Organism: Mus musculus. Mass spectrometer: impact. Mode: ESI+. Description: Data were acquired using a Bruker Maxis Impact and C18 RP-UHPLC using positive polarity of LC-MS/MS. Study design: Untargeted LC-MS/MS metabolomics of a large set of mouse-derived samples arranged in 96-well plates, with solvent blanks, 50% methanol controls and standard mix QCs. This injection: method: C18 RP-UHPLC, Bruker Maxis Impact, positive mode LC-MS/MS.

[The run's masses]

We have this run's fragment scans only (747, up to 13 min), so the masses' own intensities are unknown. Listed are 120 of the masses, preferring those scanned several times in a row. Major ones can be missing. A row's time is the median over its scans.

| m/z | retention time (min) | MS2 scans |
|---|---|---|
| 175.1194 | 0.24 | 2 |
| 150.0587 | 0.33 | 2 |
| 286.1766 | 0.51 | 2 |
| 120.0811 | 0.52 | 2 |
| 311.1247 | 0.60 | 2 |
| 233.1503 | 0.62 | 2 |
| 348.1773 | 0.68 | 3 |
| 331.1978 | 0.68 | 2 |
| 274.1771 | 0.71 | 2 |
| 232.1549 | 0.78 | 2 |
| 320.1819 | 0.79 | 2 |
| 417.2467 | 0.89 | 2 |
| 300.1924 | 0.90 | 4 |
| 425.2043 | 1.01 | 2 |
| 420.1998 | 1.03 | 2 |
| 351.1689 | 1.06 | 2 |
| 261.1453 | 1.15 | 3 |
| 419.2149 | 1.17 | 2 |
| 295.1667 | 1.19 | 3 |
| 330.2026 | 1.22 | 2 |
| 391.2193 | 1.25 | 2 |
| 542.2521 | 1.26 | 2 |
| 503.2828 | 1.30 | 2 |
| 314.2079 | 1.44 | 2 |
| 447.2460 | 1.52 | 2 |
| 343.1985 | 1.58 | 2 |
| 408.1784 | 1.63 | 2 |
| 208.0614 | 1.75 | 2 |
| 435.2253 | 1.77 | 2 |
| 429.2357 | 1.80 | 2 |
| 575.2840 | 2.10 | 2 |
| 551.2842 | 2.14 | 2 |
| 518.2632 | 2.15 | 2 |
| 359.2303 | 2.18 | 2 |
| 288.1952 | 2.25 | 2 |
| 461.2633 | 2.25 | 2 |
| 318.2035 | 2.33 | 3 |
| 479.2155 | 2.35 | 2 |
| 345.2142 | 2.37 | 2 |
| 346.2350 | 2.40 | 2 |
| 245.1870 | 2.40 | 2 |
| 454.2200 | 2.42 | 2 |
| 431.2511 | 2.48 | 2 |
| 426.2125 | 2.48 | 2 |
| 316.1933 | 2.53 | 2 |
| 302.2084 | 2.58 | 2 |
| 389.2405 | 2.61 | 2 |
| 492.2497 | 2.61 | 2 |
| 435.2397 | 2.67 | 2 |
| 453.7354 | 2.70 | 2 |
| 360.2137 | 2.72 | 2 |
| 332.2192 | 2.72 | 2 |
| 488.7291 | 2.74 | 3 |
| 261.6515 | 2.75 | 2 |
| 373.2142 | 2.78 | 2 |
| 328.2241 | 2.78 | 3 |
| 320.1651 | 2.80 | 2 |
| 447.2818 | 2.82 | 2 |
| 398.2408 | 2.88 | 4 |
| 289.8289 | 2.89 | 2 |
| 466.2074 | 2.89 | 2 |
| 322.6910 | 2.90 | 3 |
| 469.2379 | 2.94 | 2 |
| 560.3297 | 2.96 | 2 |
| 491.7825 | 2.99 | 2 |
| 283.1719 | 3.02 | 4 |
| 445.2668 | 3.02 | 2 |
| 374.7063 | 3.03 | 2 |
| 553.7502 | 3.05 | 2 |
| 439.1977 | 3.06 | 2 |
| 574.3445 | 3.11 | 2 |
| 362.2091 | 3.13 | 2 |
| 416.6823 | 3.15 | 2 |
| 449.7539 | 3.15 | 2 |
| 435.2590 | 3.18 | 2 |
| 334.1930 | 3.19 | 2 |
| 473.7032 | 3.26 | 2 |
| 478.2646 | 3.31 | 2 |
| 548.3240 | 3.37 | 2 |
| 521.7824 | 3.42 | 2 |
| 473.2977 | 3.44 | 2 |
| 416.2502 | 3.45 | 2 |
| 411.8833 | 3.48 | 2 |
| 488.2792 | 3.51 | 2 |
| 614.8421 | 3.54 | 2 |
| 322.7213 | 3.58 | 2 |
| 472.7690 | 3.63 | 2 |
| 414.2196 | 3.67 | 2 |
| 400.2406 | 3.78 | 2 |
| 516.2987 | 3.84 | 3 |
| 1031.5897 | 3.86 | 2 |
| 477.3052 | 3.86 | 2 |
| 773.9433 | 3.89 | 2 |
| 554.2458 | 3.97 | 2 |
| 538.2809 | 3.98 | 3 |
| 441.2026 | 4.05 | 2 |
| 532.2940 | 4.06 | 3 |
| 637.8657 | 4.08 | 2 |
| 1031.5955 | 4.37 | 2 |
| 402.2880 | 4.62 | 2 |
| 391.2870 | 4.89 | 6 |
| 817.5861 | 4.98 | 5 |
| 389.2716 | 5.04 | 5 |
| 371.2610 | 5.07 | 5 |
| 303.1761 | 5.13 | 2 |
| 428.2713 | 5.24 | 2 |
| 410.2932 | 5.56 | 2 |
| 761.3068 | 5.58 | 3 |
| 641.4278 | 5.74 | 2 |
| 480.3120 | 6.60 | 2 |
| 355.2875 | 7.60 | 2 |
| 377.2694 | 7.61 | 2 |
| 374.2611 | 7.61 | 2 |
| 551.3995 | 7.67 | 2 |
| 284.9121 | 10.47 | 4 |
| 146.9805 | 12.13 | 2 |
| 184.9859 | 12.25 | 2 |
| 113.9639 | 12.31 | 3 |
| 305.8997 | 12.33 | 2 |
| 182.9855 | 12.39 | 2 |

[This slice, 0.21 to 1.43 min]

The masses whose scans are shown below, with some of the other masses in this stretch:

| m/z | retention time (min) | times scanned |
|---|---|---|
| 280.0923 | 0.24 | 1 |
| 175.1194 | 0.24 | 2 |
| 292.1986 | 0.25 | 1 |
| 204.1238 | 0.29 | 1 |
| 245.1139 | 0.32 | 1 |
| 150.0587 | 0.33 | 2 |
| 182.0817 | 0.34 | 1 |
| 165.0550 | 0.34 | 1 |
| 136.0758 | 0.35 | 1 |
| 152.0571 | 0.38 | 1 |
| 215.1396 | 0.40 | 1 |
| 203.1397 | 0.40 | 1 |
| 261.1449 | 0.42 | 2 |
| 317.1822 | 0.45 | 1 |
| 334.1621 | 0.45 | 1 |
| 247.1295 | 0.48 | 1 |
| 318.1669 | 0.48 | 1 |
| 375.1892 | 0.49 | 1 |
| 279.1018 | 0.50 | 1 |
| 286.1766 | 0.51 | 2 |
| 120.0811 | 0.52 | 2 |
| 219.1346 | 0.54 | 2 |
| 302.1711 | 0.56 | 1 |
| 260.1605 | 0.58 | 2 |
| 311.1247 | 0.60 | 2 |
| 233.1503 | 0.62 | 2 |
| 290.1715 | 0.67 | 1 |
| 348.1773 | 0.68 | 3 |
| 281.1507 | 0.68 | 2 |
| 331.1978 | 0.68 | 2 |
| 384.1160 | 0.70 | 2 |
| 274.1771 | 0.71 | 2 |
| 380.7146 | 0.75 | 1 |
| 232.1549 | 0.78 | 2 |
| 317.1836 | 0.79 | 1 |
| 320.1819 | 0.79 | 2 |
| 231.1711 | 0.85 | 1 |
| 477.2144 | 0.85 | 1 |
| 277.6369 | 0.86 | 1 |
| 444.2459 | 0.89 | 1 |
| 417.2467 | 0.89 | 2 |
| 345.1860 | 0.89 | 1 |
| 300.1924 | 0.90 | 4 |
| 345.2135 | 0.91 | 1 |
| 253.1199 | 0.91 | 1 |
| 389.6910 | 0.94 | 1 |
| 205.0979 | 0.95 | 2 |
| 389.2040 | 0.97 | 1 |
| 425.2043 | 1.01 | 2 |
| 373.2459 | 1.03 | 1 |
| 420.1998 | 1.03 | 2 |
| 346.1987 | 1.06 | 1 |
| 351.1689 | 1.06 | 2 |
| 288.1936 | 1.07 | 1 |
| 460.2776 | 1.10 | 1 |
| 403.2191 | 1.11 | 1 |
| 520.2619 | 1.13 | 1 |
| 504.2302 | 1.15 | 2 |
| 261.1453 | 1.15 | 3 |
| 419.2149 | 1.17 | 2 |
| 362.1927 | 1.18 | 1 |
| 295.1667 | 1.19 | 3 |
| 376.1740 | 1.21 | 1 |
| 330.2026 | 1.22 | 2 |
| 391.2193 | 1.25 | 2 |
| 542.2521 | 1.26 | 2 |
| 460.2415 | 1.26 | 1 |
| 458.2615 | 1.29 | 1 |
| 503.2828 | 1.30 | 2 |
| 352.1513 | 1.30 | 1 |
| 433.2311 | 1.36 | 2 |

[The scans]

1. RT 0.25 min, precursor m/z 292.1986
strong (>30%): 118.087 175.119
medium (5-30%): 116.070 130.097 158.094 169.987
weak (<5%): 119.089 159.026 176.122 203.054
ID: Low-mass fragments fit 130.097 C5H12N3O+, 118.087 C5H12NO2+, 116.070 C5H10NO2+. No formula scored well. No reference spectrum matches.

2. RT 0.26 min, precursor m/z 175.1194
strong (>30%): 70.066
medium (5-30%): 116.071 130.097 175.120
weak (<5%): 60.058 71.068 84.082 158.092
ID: [M+H]+ of C6H14N4O2, probably Arginine, NC(N)=NCCCC(N)C(=O)O. Likely class: Carboxylic acids and derivatives.
Peaks:
  m/z 70.066 C4H8N+
  m/z 84.082 C5H10N+
  m/z 116.071 C5H10NO2+
Chance of each structure for C6H14N4O2 [M+H]+:
  Arginine, NC(N)=NCCCC(N)C(=O)O: 0.85
  something else: 0.15

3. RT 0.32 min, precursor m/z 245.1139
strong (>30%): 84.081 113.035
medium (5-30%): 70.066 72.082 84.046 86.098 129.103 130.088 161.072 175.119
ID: [M+H]+ of C10H16N2O5; a weak lead is Prolylglutamic acid, O=C(O)CCC(NC(=O)C1CCCN1)C(=O)O or something close to it. This scan alone may not settle the call.
Peaks:
  m/z 70.066 C4H8N+
  m/z 72.082 C4H10N+
  m/z 84.046 C4H6NO+
  m/z 84.081 C5H10N+
  m/z 86.098 C5H12N+
  m/z 113.035 C4H5N2O2+
  m/z 130.088 C6H12NO2+
  m/z 161.072 C9H9N2O+

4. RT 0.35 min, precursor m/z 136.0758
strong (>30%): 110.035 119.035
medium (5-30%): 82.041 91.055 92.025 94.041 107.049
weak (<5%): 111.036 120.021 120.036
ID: Ion formula probably C8H10NO+. This scan alone may not settle the call.

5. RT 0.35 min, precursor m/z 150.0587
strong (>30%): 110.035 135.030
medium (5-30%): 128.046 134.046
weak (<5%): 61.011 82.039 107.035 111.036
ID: Ion formula probably C5H12NO2S+. This scan alone may not settle the call. Much of the strong signal is not assigned to this ion.

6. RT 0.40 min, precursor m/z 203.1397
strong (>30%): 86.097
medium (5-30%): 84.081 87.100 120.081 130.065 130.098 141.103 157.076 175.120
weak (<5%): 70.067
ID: Ion C9H19N2O3+, likely [M+H]+ of C9H18N2O3; structure open. Likely class: Carboxylic acids and derivatives.
Peaks:
  m/z 84.081 C5H10N+
  m/z 86.097 C5H12N+
  m/z 141.103 C7H13N2O+

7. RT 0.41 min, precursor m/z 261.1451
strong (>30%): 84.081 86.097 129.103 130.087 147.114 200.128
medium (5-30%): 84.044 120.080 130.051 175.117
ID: Ion C11H21N2O5+, likely [M+H]+ of C11H20N2O5; structure open. Likely class: Carboxylic acids and derivatives.
Peaks:
  m/z 84.044 C4H6NO+
  m/z 84.081 C5H10N+
  m/z 86.097 C5H12N+
  m/z 130.051 C5H8NO3+
  m/z 130.087 C6H12NO2+
  m/z 200.128 C10H18NO3+

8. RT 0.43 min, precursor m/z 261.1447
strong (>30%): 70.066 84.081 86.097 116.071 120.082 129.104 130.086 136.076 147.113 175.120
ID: Composition C11H21N2O5+; not identified further. Likely class: Carboxylic acids and derivatives. This scan alone may not settle the call.
Peaks:
  m/z 70.066 C4H8N+
  m/z 84.081 C5H10N+
  m/z 86.097 C5H12N+
  m/z 116.071 C5H10NO2+
  m/z 130.086 C6H12NO2+

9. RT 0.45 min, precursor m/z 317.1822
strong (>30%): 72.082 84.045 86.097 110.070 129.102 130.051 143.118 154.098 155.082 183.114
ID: [M+H]+ of C13H24N4O5; a weak lead is Gln-Ala-Val, CC(NC(=O)C(N)CCC(N)=O)C(=O)NC(C(=O)O)C(C)C or something close to it.
Peaks:
  m/z 72.082 C4H10N+
  m/z 84.045 C4H6NO+
  m/z 86.097 C5H12N+
  m/z 130.051 C5H8NO3+
  m/z 143.118 C7H15N2O+
  m/z 154.098 C7H12N3O+
  m/z 155.082 C7H11N2O2+
  m/z 183.114 C9H15N2O2+

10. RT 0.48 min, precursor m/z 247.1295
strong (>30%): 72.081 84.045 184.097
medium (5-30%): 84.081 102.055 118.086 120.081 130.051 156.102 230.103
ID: Tentatively gamma-glutamylvaline, CC(C)C(NC(=O)CCC(N)C(=O)O)C(=O)O (C10H18N2O5, [M+H]+). Likely class: Carboxylic acids and derivatives.
Peaks:
  m/z 72.081 C4H10N+
  m/z 84.045 C4H6NO+
  m/z 84.081 C5H10N+
  m/z 102.055 C4H8NO2+
  m/z 118.086 C5H12NO2+
  m/z 130.051 C5H8NO3+
  m/z 184.097 C9H14NO3+
  m/z 230.103 C10H16NO5+
Chance of each structure for C10H18N2O5 [M+H]+:
  gamma-glutamylvaline, CC(C)C(NC(=O)CCC(N)C(=O)O)C(=O)O: 0.53
  2-amino-5-[[(1S)-1-carboxybutyl]amino]-5-oxopentanoic acid, CCCC(NC(=O)CCC(N)C(=O)O)C(=O)O: 0.04
  H-glu-val-oh, CC(C)C(NC(=O)C(N)CCC(=O)O)C(=O)O: 0.03
  something else: 0.40

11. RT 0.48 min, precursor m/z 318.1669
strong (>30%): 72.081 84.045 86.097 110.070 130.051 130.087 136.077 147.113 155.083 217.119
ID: Ion formula probably C13H24N3O6+.
Peaks:
  m/z 72.081 C4H10N+
  m/z 84.045 C4H6NO+
  m/z 86.097 C5H12N+
  m/z 130.051 C5H8NO3+
  m/z 130.087 C6H12NO2+
  m/z 155.083 C7H11N2O2+
  m/z 217.119 C9H17N2O4+
Chance of each structure for C13H23N3O6 [M+H]+:
  Ala-Glu-Val, CC(N)C(=O)NC(CCC(=O)O)C(=O)NC(C(=O)O)C(C)C: 0.13
  Glu-Ala-Val, CC(NC(=O)C(N)CCC(=O)O)C(=O)NC(C(=O)O)C(C)C: 0.05
  Val-Glu-Ala, CC(NC(=O)C(CCC(=O)O)NC(=O)C(N)C(C)C)C(=O)O: 0.05
  something else: 0.77

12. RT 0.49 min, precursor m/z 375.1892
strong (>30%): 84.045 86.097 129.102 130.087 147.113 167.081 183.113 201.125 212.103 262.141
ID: Ion C15H27N4O7+, likely [M+H]+ of C15H26N4O7; structure open. This scan alone may not settle the call.
Peaks:
  m/z 84.045 C4H6NO+
  m/z 86.097 C5H12N+
  m/z 130.087 C6H12NO2+
  m/z 183.113 C9H15N2O2+
  m/z 201.125 C9H17N2O3+
  m/z 212.103 C9H14N3O3+
  m/z 262.141 C10H20N3O5+
Chance of each structure for C15H26N4O7 [M+H]+:
  Gln-Glu-Val, CC(C)C(NC(=O)C(CCC(=O)O)NC(=O)C(N)CCC(N)=O)C(=O)O: 0.12
  Glu-Gln-Val, CC(C)C(NC(=O)C(CCC(N)=O)NC(=O)C(N)CCC(=O)O)C(=O)O: 0.07
  something else: 0.81

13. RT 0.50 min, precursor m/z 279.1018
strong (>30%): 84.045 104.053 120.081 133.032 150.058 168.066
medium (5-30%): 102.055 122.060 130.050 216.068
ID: [M+H]+ of C10H18N2O5S, probably gamma-Glutamylmethionine, CSCCC(NC(=O)CCC(N)C(=O)O)C(=O)O. Likely class: Carboxylic acids and derivatives.
Peaks:
  m/z 84.045 C4H6NO+
  m/z 102.055 C4H8NO2+
  m/z 104.053 C4H10NS+
  m/z 122.060 C7H8NO+
  m/z 130.050 C5H8NO3+
  m/z 133.032 C5H9O2S+
  m/z 150.058 C5H12NO2S+
  m/z 168.066 C8H10NO3+
Chance of each structure for C10H18N2O5S [M+H]+:
  gamma-Glutamylmethionine, CSCCC(NC(=O)CCC(N)C(=O)O)C(=O)O: 0.78
  something else: 0.22

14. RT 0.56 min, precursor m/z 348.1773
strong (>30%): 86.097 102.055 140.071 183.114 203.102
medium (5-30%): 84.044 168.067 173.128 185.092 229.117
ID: Ion C14H26N3O7+, likely [M+H]+ of C14H25N3O7; structure open.
Peaks:
  m/z 84.044 C4H6NO+
  m/z 86.097 C5H12N+
  m/z 102.055 C4H8NO2+
  m/z 140.071 C7H10NO2+
  m/z 168.067 C8H10NO3+
  m/z 183.114 C9H15N2O2+
  m/z 185.092 C8H13N2O3+
Chance of each structure for C14H25N3O7 [M+H]+:
  Thr-Glu-Val, CC(C)C(NC(=O)C(CCC(=O)O)NC(=O)C(N)C(C)O)C(=O)O: 0.46
  Val-Glu-Thr, CC(C)C(N)C(=O)NC(CCC(=O)O)C(=O)NC(C(=O)O)C(C)O: 0.04
  something else: 0.50

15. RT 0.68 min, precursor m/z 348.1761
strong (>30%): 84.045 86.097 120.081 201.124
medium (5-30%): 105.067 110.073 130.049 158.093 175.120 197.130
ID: Ion C14H26N3O7+, likely [M+H]+ of C14H25N3O7; structure open. This scan alone may not settle the call.
Peaks:
  m/z 84.045 C4H6NO+
  m/z 86.097 C5H12N+
  m/z 105.067 C3H9N2O2+
  m/z 110.073 C5H8N3+
  m/z 158.093 C6H12N3O2+
  m/z 197.130 C10H17N2O2+
  m/z 201.124 C9H17N2O3+
Chance of each structure for C14H25N3O7 [M+H]+:
  Thr-Glu-Val, CC(C)C(NC(=O)C(CCC(=O)O)NC(=O)C(N)C(C)O)C(=O)O: 0.33
  Val-Glu-Thr, CC(C)C(N)C(=O)NC(CCC(=O)O)C(=O)NC(C(=O)O)C(C)O: 0.03
  something else: 0.64

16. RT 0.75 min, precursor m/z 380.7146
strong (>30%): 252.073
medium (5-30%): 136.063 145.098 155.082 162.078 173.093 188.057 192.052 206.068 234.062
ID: No formula scored well. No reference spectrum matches.

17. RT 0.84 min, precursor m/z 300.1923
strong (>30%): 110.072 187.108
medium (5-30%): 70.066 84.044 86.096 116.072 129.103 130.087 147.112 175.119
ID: Ion C14H26N3O4+, likely [M+H]+ of C14H25N3O4; structure open.
Peaks:
  m/z 70.066 C4H8N+
  m/z 84.044 C4H6NO+
  m/z 86.096 C5H12N+
  m/z 110.072 C5H8N3+
  m/z 116.072 C5H10NO2+
  m/z 130.087 C6H12NO2+
  m/z 187.108 C8H15N2O3+

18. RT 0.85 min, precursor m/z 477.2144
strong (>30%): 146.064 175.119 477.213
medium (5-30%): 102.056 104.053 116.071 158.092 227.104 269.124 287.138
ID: Ion formula probably C18H33N6O7S+.
Peaks:
  m/z 102.056 C4H8NO2+
  m/z 104.053 C4H10NS+
  m/z 116.071 C5H10NO2+
  m/z 146.064 C6H12NOS+
  m/z 158.092 C6H12N3O2+
  m/z 287.138 C11H19N4O5+
  m/z 477.213 C18H33N6O7S+ (precursor)
Chance of each structure for C18H32N6O7S [M+H]+:
  CSCCC(NC(C)=O)C(=O)NC(CCC(=O)O)C(=O)NC(CCCNC(=N)N)C(=O)O (in silico): 0.12
  something else: 0.88

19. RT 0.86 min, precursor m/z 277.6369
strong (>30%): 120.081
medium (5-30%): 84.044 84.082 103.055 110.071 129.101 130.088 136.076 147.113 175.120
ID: No formula scored well. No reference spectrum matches.

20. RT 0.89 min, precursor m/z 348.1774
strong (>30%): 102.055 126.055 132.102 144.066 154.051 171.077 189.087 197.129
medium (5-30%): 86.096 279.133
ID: Ion C14H26N3O7+, likely [M+H]+ of C14H25N3O7; structure open.
Peaks:
  m/z 86.096 C5H12N+
  m/z 102.055 C4H8NO2+
  m/z 126.055 C6H8NO2+
  m/z 132.102 C6H14NO2+
  m/z 144.066 C6H10NO3+
  m/z 154.051 C7H8NO3+
  m/z 171.077 C7H11N2O3+
  m/z 189.087 C7H13N2O4+
  m/z 197.129 C10H17N2O2+
Chance of each structure for C14H25N3O7 [M+H]+:
  Ser-Glu-Leu, CC(C)CC(NC(=O)C(CCC(=O)O)NC(=O)C(N)CO)C(=O)O: 0.12
  Ser-Glu-Ile, CCC(C)C(NC(=O)C(CCC(=O)O)NC(=O)C(N)CO)C(=O)O: 0.10
  something else: 0.78

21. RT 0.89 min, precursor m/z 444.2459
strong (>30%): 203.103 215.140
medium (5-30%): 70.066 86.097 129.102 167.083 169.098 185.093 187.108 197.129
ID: Low-mass fragments fit 86.097 C5H12N+, 70.066 C4H8N+. No formula scored well. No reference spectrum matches.

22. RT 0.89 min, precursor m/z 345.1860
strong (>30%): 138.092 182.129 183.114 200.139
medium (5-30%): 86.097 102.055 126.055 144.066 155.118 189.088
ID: Low-mass fragments fit 102.055 C4H8NO2+, 86.097 C5H12N+. No formula scored well. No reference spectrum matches.

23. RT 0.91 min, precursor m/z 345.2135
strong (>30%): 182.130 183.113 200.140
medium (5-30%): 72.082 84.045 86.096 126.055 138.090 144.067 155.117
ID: [M+H]+ of C15H28N4O5; a weak lead is Gln-Val-Val, CC(C)C(NC(=O)C(NC(=O)C(N)CCC(N)=O)C(C)C)C(=O)O or something close to it.
Peaks:
  m/z 72.082 C4H10N+
  m/z 84.045 C4H6NO+
  m/z 86.096 C5H12N+
  m/z 144.067 C6H10NO3+
  m/z 182.130 C9H16N3O+
  m/z 183.113 C9H15N2O2+
  m/z 200.140 C9H18N3O2+
Chance of each structure for C15H28N4O5 [M+H]+:
  Gln-Val-Val, CC(C)C(NC(=O)C(NC(=O)C(N)CCC(N)=O)C(C)C)C(=O)O: 0.39
  something else: 0.61

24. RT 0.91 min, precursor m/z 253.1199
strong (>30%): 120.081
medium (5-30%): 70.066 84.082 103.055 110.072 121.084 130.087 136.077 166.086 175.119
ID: [M+H]+ of C12H16N2O4; a weak lead is Ser-phe, NC(CO)C(=O)NC(Cc1ccccc1)C(=O)O or something close to it. Likely class: Carboxylic acids and derivatives.
Peaks:
  m/z 70.066 C4H8N+
  m/z 84.082 C5H10N+
  m/z 103.055 C8H7+
  m/z 130.087 C6H12NO2+

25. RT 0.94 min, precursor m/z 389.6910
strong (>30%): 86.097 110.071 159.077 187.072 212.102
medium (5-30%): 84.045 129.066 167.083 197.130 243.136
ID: Low-mass fragments fit 86.097 C5H12N+, 84.045 C4H6NO+. No formula scored well. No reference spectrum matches.

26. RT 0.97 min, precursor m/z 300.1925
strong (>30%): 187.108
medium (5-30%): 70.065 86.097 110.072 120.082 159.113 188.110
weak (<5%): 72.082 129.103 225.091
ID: Ion C14H26N3O4+, likely [M+H]+ of C14H25N3O4; structure open.
Peaks:
  m/z 70.065 C4H8N+
  m/z 86.097 C5H12N+
  m/z 110.072 C5H8N3+
  m/z 159.113 C7H15N2O2+
  m/z 187.108 C8H15N2O3+
Chance of each structure for C14H25N3O4 [M+H]+:
  Ile-Pro-Ala, CCC(C)C(N)C(=O)N1CCCC1C(=O)NC(C)C(=O)O: 0.16
  Leu-Pro-Ala, CC(C)CC(N)C(=O)N1CCCC1C(=O)NC(C)C(=O)O: 0.11
  something else: 0.73

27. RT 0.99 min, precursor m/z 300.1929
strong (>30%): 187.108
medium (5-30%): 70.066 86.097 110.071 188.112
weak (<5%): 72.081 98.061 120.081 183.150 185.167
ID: Ion C14H26N3O4+, likely [M+H]+ of C14H25N3O4; structure open.
Peaks:
  m/z 70.066 C4H8N+
  m/z 86.097 C5H12N+
  m/z 110.071 C5H8N3+
  m/z 187.108 C8H15N2O3+
Chance of each structure for C14H25N3O4 [M+H]+:
  Ile-Pro-Ala, CCC(C)C(N)C(=O)N1CCCC1C(=O)NC(C)C(=O)O: 0.16
  Leu-Pro-Ala, CC(C)CC(N)C(=O)N1CCCC1C(=O)NC(C)C(=O)O: 0.11
  something else: 0.73

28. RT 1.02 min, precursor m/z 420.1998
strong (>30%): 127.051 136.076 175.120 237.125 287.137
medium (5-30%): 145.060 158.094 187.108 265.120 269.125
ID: No formula scored well. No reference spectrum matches.

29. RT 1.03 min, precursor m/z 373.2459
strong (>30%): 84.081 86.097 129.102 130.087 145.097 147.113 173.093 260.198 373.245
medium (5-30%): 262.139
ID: Ion formula probably C17H33N4O5+.
Peaks:
  m/z 84.081 C5H10N+
  m/z 86.097 C5H12N+
  m/z 130.087 C6H12NO2+
  m/z 145.097 C6H13N2O2+
  m/z 173.093 C7H13N2O3+
  m/z 260.198 C12H26N3O3+
  m/z 373.245 C17H33N4O5+ (precursor)

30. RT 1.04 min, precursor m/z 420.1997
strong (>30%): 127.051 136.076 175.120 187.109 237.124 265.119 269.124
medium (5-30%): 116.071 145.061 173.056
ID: Low-mass fragments fit 173.056 C6H9N2O4+, 116.071 C5H10NO2+. No formula scored well. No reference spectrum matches.

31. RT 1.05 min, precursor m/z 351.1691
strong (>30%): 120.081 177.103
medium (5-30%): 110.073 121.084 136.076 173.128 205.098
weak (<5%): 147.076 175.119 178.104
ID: Ion C16H23N4O5+, likely [M+H]+ of C16H22N4O5; structure open.
Peaks:
  m/z 110.073 C5H8N3+
  m/z 173.128 C8H17N2O2+
  m/z 177.103 C10H13N2O+
  m/z 205.098 C11H13N2O2+
Chance of each structure for C16H22N4O5 [M+H]+:
  CC(NC(=O)C(Cc1ccccc1)NC(=O)CN)C(=O)NCC(=O)O (in silico): 0.09
  Gly-Phe-Gln, NCC(=O)NC(Cc1ccccc1)C(=O)NC(CCC(N)=O)C(=O)O: 0.08
  something else: 0.83

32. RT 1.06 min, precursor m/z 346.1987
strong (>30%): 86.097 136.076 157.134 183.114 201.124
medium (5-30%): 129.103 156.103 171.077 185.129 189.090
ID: Ion C15H28N3O6+, likely [M+H]+ of C15H27N3O6; structure open. This scan alone may not settle the call.
Peaks:
  m/z 86.097 C5H12N+
  m/z 156.103 C8H14NO2+
  m/z 157.134 C8H17N2O+
  m/z 171.077 C7H11N2O3+
  m/z 183.114 C9H15N2O2+
  m/z 185.129 C9H17N2O2+
  m/z 189.090 C7H13N2O4+
  m/z 201.124 C9H17N2O3+
Chance of each structure for C15H27N3O6 [M+H]+:
  Glu-Val-Val, CC(C)C(NC(=O)C(NC(=O)C(N)CCC(=O)O)C(C)C)C(=O)O: 0.26
  Val-Glu-Val, CC(C)C(N)C(=O)NC(CCC(=O)O)C(=O)NC(C(=O)O)C(C)C: 0.03
  something else: 0.71

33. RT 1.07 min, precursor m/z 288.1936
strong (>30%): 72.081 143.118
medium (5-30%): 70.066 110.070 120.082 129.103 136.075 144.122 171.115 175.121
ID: Ion formula probably C13H26N3O4+.
Peaks:
  m/z 70.066 C4H8N+
  m/z 72.081 C4H10N+
  m/z 143.118 C7H15N2O+
  m/z 171.115 C8H15N2O2+

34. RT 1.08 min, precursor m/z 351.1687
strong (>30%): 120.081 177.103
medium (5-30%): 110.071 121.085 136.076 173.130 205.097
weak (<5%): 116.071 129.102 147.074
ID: Ion C16H23N4O5+, likely [M+H]+ of C16H22N4O5; structure open.
Peaks:
  m/z 110.071 C5H8N3+
  m/z 116.071 C5H10NO2+
  m/z 173.130 C8H17N2O2+
  m/z 177.103 C10H13N2O+
  m/z 205.097 C11H13N2O2+
Chance of each structure for C16H22N4O5 [M+H]+:
  CC(NC(=O)C(Cc1ccccc1)NC(=O)CN)C(=O)NCC(=O)O (in silico): 0.09
  Gly-Phe-Gln, NCC(=O)NC(Cc1ccccc1)C(=O)NC(CCC(N)=O)C(=O)O: 0.08
  something else: 0.83

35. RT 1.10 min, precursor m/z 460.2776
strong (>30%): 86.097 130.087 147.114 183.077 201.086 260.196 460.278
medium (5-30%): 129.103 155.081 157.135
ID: Ion C20H38N5O7+, likely [M+H]+ of C20H37N5O7; structure open.
Peaks:
  m/z 86.097 C5H12N+
  m/z 130.087 C6H12NO2+
  m/z 157.135 C8H17N2O+
  m/z 183.077 C8H11N2O3+
  m/z 460.278 C20H38N5O7+ (precursor)

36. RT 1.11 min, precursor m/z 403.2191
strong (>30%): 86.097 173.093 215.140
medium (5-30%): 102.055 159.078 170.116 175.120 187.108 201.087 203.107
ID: Ion C17H31N4O7+, likely [M+H]+ of C17H30N4O7; structure open. Likely class: Polypeptides. This scan alone may not settle the call.
Peaks:
  m/z 86.097 C5H12N+
  m/z 102.055 C4H8NO2+
  m/z 159.078 C6H11N2O3+
  m/z 173.093 C7H13N2O3+
  m/z 187.108 C8H15N2O3+
  m/z 201.087 C8H13N2O4+
  m/z 203.107 C13H15O2+
  m/z 215.140 C10H19N2O3+

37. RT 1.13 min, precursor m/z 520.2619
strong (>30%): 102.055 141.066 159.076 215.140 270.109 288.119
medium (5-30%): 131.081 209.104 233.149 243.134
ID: Ion C21H38N5O10+, likely [M+H]+ of C21H37N5O10; structure open.
Peaks:
  m/z 102.055 C4H8NO2+
  m/z 141.066 C6H9N2O2+
  m/z 215.140 C10H19N2O3+
  m/z 243.134 C11H19N2O4+
  m/z 270.109 C11H16N3O5+
  m/z 288.119 C11H18N3O6+

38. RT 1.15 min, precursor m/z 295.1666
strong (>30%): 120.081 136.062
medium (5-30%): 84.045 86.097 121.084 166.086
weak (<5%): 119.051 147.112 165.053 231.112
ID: Ion C15H23N2O4+, likely [M+H]+ of C15H22N2O4; structure open. Likely class: Carboxylic acids and derivatives.
Peaks:
  m/z 84.045 C4H6NO+
  m/z 86.097 C5H12N+
  m/z 119.051 C8H7O+
  m/z 136.062 C4H10NO4+
  m/z 166.086 C9H12NO2+
Chance of each structure for C15H22N2O4 [M+H]+:
  H-Leu-Tyr-OH, CC(C)CC(N)C(=O)NC(Cc1ccc(O)cc1)C(=O)O: 0.12
  Ile-Tyr, CCC(C)C(N)C(=O)NC(Cc1ccc(O)cc1)C(=O)O: 0.03
  something else: 0.85

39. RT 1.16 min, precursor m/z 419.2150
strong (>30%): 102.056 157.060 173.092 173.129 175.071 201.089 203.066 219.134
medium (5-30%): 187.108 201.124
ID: Ion C17H31N4O8+, likely [M+H]+ of C17H30N4O8; structure open. This scan alone may not settle the call.
Peaks:
  m/z 102.056 C4H8NO2+
  m/z 173.092 C7H13N2O3+
  m/z 173.129 C8H17N2O2+
  m/z 187.108 C8H15N2O3+
  m/z 201.089 C8H13N2O4+
  m/z 201.124 C9H17N2O3+
  m/z 203.066 C7H11N2O5+
  m/z 219.134 C9H19N2O4+

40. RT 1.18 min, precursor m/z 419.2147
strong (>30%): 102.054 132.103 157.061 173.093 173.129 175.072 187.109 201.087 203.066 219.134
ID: Ion C17H31N4O8+, likely [M+H]+ of C17H30N4O8; structure open. This scan alone may not settle the call.
Peaks:
  m/z 132.103 C6H14NO2+
  m/z 157.061 C6H9N2O3+
  m/z 173.093 C7H13N2O3+
  m/z 173.129 C8H17N2O2+
  m/z 175.072 C6H11N2O4+
  m/z 187.109 C8H15N2O3+
  m/z 201.087 C8H13N2O4+

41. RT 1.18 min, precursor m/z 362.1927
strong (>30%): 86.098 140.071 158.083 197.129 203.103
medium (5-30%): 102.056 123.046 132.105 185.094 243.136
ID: Ion C15H28N3O7+, likely [M+H]+ of C15H27N3O7; structure open.
Peaks:
  m/z 86.098 C5H12N+
  m/z 102.056 C4H8NO2+
  m/z 123.046 C7H7O2+
  m/z 140.071 C7H10NO2+
  m/z 158.083 C7H12NO3+
  m/z 185.094 C8H13N2O3+
  m/z 197.129 C10H17N2O2+
  m/z 203.103 C8H15N2O4+
  m/z 243.136 C11H19N2O4+
Chance of each structure for C15H27N3O7 [M+H]+:
  Thr-Glu-Leu, CC(C)CC(NC(=O)C(CCC(=O)O)NC(=O)C(N)C(C)O)C(=O)O: 0.16
  Thr-Glu-Ile, CCC(C)C(NC(=O)C(CCC(=O)O)NC(=O)C(N)C(C)O)C(=O)O: 0.14
  something else: 0.70

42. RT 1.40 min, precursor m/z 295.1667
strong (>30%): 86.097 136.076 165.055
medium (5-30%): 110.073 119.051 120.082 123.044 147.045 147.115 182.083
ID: [M+H]+ of C15H22N2O4; a weak lead is H-Leu-Tyr-OH, CC(C)CC(N)C(=O)NC(Cc1ccc(O)cc1)C(=O)O or something close to it. Likely class: Carboxylic acids and derivatives.
Peaks:
  m/z 86.097 C5H12N+
  m/z 119.051 C8H7O+
  m/z 123.044 C7H7O2+
  m/z 147.045 C9H7O2+
  m/z 165.055 C9H9O3+
  m/z 182.083 C9H12NO3+

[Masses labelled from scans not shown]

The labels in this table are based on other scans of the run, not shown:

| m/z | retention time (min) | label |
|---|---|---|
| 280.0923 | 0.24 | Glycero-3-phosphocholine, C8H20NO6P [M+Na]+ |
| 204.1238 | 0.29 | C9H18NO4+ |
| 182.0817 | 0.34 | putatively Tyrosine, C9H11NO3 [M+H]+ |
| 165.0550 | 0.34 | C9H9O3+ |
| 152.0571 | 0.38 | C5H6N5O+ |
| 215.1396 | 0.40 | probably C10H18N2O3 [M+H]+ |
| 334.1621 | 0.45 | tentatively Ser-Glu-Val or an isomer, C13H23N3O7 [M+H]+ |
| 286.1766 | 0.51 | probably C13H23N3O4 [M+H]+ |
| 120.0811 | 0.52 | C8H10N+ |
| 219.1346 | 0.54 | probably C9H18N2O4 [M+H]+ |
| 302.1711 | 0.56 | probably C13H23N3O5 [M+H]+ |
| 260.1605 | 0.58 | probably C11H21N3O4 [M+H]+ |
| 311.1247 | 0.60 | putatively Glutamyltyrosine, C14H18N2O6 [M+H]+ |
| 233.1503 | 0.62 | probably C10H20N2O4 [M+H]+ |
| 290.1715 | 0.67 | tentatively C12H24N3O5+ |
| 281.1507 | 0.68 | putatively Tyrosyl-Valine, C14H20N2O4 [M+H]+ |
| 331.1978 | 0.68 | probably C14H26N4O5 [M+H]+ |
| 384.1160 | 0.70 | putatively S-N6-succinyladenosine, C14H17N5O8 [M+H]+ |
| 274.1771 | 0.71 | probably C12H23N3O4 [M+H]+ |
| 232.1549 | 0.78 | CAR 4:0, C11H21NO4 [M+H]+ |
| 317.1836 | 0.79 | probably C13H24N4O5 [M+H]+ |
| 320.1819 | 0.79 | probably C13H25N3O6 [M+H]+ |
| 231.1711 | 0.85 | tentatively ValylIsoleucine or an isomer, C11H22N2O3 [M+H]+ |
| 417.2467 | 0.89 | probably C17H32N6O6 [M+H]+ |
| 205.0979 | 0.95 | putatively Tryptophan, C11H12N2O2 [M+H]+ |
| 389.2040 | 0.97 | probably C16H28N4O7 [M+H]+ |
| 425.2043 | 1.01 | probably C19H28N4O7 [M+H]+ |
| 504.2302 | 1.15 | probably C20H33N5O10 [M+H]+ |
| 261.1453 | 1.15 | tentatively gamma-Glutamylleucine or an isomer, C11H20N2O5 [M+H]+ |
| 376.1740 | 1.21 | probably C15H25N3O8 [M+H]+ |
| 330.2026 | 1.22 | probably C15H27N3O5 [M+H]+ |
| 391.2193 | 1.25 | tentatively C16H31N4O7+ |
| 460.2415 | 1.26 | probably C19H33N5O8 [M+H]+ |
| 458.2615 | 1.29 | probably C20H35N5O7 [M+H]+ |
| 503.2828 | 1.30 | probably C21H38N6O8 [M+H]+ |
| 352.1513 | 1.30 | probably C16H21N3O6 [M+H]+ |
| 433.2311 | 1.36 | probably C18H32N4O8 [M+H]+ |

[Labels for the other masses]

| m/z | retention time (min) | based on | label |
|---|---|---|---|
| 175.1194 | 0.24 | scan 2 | likely Arginine, C6H14N4O2 [M+H]+ |
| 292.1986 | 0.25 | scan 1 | unlabelled |
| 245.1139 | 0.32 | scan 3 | tentatively Prolylglutamic acid or an isomer, C10H16N2O5 [M+H]+ |
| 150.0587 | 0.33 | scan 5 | tentatively C5H12NO2S+ (the spectrum may be mixed) |
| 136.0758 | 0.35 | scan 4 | tentatively C8H10NO+ |
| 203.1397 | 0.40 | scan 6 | probably C9H18N2O3 [M+H]+ |
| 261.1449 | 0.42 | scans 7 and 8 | probably C11H20N2O5 [M+H]+ |
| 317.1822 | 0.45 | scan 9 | tentatively Gln-Ala-Val or an isomer, C13H24N4O5 [M+H]+ |
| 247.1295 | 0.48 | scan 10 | tentatively gamma-glutamylvaline, C10H18N2O5 [M+H]+ |
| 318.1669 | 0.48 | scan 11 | tentatively C13H24N3O6+ |
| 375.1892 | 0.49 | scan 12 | probably C15H26N4O7 [M+H]+ |
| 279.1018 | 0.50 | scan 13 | likely gamma-Glutamylmethionine, C10H18N2O5S [M+H]+ |
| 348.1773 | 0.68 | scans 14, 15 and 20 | probably C14H25N3O7 [M+H]+ |
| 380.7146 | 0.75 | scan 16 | unlabelled |
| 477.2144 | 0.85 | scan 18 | tentatively C18H33N6O7S+ |
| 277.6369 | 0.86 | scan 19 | unlabelled |
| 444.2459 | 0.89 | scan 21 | unlabelled |
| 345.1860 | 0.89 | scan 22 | unlabelled |
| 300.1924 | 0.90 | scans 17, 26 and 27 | probably C14H25N3O4 [M+H]+ |
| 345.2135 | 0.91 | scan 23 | tentatively Gln-Val-Val or an isomer, C15H28N4O5 [M+H]+ |
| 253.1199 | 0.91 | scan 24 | tentatively Ser-phe or an isomer, C12H16N2O4 [M+H]+ |
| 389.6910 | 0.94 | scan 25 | unlabelled |
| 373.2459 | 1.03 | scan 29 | tentatively C17H33N4O5+ |
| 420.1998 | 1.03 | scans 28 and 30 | unlabelled |
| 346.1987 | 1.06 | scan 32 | probably C15H27N3O6 [M+H]+ |
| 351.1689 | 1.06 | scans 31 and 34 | probably C16H22N4O5 [M+H]+ |
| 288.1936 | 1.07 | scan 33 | tentatively C13H26N3O4+ |
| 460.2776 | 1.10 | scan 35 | probably C20H37N5O7 [M+H]+ |
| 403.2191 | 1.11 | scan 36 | probably C17H30N4O7 [M+H]+ |
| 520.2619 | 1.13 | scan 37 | probably C21H37N5O10 [M+H]+ |
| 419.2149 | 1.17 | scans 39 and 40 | probably C17H30N4O8 [M+H]+ |
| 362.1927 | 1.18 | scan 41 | probably C15H27N3O7 [M+H]+ |
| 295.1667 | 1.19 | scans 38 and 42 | tentatively H-Leu-Tyr-OH or an isomer, C15H22N2O4 [M+H]+ |
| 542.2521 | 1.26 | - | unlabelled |